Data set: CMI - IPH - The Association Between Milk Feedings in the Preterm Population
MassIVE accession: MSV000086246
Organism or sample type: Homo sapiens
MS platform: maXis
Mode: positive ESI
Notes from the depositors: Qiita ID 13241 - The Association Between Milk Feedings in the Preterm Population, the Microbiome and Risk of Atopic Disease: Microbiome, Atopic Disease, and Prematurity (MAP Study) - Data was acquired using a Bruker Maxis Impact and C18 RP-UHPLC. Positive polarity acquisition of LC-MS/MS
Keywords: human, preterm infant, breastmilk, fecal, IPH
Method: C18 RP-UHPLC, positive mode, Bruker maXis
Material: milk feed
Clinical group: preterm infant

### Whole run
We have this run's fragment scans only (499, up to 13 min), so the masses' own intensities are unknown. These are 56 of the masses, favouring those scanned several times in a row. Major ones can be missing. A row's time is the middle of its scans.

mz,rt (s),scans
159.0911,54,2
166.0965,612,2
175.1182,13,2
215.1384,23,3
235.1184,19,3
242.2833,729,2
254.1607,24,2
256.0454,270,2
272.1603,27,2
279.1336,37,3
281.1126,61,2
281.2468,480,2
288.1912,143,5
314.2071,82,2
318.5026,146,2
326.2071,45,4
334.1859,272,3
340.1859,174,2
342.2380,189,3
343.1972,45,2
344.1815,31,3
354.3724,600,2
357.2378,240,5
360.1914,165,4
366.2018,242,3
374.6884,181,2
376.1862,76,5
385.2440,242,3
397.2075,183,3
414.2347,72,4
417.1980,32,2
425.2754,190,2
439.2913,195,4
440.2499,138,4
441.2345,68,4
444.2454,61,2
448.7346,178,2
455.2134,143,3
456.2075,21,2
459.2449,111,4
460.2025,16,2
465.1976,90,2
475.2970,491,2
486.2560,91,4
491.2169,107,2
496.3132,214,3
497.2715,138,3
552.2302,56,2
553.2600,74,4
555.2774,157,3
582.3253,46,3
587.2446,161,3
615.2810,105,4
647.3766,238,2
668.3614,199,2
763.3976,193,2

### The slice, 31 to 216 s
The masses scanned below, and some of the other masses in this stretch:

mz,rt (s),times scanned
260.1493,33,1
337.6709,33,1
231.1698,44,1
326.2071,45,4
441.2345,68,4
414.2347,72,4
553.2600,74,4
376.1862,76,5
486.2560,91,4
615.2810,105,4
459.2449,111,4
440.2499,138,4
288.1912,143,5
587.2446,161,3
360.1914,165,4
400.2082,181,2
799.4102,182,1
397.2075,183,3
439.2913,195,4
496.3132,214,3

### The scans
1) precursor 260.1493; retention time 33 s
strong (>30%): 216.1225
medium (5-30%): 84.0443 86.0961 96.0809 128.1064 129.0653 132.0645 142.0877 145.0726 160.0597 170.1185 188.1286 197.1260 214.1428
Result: Tentative composition C12H22NO5+. This ion alone may not settle the call.
Fragment ions: 216.1225 C10H18NO4+ (loss of C2H4O); 214.1428 C11H20NO3+ (loss of CH2O2); 188.1286 C9H18NO3+ (loss of C3H4O2); 160.0597 C6H10NO4+; 132.0645 C5H10NO3+; 128.1064 C7H14NO+; 96.0809 C6H10N+; 86.0961 C5H12N+; 84.0443 C4H6NO+

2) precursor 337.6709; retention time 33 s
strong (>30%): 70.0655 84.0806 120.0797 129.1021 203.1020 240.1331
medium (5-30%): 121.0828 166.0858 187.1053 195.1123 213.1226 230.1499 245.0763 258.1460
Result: Small ions: 129.1021 C6H13N2O+, 120.0797 C8H10N+, 84.0806 C5H10N+, 70.0655 C4H8N+. Formula: undetermined. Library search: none.

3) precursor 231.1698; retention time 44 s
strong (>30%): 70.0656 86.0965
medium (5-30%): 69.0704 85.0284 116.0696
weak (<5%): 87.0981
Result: Tentatively ValylIsoleucine, CCC(C)C(NC(=O)C(N)C(C)C)C(=O)O or a related isomer (C11H22N2O3, [M+H]+). Likely class: Carboxylic acids and derivatives.
Fragment ions: 116.0696 C5H10NO2+; 86.0965 C5H12N+; 85.0284 C4H5O2+; 70.0656 C4H8N+; 69.0704 C5H9+

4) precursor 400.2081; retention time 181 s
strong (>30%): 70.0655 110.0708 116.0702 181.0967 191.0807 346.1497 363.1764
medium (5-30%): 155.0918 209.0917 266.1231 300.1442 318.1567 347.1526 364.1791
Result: Small ions: 155.0918 C6H11N4O+, 116.0702 C5H10NO2+, 70.0655 C4H8N+. Formula: undetermined. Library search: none.

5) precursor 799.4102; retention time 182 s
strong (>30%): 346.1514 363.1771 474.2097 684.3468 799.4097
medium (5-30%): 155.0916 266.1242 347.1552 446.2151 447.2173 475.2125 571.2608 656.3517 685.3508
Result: Tentative composition C37H55N10O10+.
Fragment ions: 799.4097 precursor; 266.1242 C11H16N5O3+; 155.0916 C6H11N4O+

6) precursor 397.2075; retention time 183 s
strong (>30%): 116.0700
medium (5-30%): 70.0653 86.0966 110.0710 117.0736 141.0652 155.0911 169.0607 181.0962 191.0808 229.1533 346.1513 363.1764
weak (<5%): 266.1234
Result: Likely formula C18H28N4O6 ([M+H]+, ion C18H29N4O6+).
Candidates for C18H28N4O6 [M+H]+, with the chance of each: CC(C)CC(NC(=O)CNC(=O)C1CCC(=O)N1)C(=O)N1CCCC1C(=O)O (in silico) 10%; CCC(C)C(NC(=O)CNC(=O)C1CCC(=O)N1)C(=O)N1CCCC1C(=O)O (in silico) 5%; other 85%
Fragment ions: 363.1764 C18H25N3O5+•; 346.1513 C18H22N2O5+•; 229.1533 C11H21N2O3+; 191.0808 C10H11N2O2+; 181.0962 C9H13N2O2+; 169.0607 C7H9N2O3+; 141.0652 C6H9N2O2+; 116.0700 C5H10NO2+; 110.0710 C5H8N3+; 86.0966 C5H12N+; 70.0653 C4H8N+

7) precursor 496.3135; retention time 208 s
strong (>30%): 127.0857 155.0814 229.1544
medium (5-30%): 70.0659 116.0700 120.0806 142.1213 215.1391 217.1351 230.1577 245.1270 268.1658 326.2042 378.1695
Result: Likely formula C24H41N5O6 ([M+H]+, ion C24H42N5O6+). This scan alone may not settle the call.
Fragment ions: 326.2042 C11H28N5O6+; 245.1270 C14H17N2O2+; 229.1544 C11H21N2O3+; 215.1391 C10H19N2O3+; 155.0814 C7H11N2O2+; 142.1213 C8H16NO+; 127.0857 C6H11N2O+; 120.0806 C8H10N+; 116.0700 C5H10NO2+

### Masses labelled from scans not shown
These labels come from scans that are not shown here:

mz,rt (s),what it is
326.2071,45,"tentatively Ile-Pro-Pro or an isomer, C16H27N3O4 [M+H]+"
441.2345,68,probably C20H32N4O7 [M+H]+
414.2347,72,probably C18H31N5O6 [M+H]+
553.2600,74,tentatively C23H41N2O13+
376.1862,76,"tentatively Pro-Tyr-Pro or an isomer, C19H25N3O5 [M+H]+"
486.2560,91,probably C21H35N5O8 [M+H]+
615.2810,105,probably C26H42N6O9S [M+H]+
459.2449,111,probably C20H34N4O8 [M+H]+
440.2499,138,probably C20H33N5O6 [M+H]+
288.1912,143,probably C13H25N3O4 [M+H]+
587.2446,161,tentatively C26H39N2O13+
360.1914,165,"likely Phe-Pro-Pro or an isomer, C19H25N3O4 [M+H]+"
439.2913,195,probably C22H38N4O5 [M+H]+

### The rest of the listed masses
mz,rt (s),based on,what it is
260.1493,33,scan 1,tentatively C12H22NO5+
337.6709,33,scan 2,unknown
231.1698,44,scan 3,"tentatively ValylIsoleucine or an isomer, C11H22N2O3 [M+H]+"
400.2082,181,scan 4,unknown
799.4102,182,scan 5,tentatively C37H55N10O10+
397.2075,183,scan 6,probably C18H28N4O6 [M+H]+
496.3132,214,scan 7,probably C24H41N5O6 [M+H]+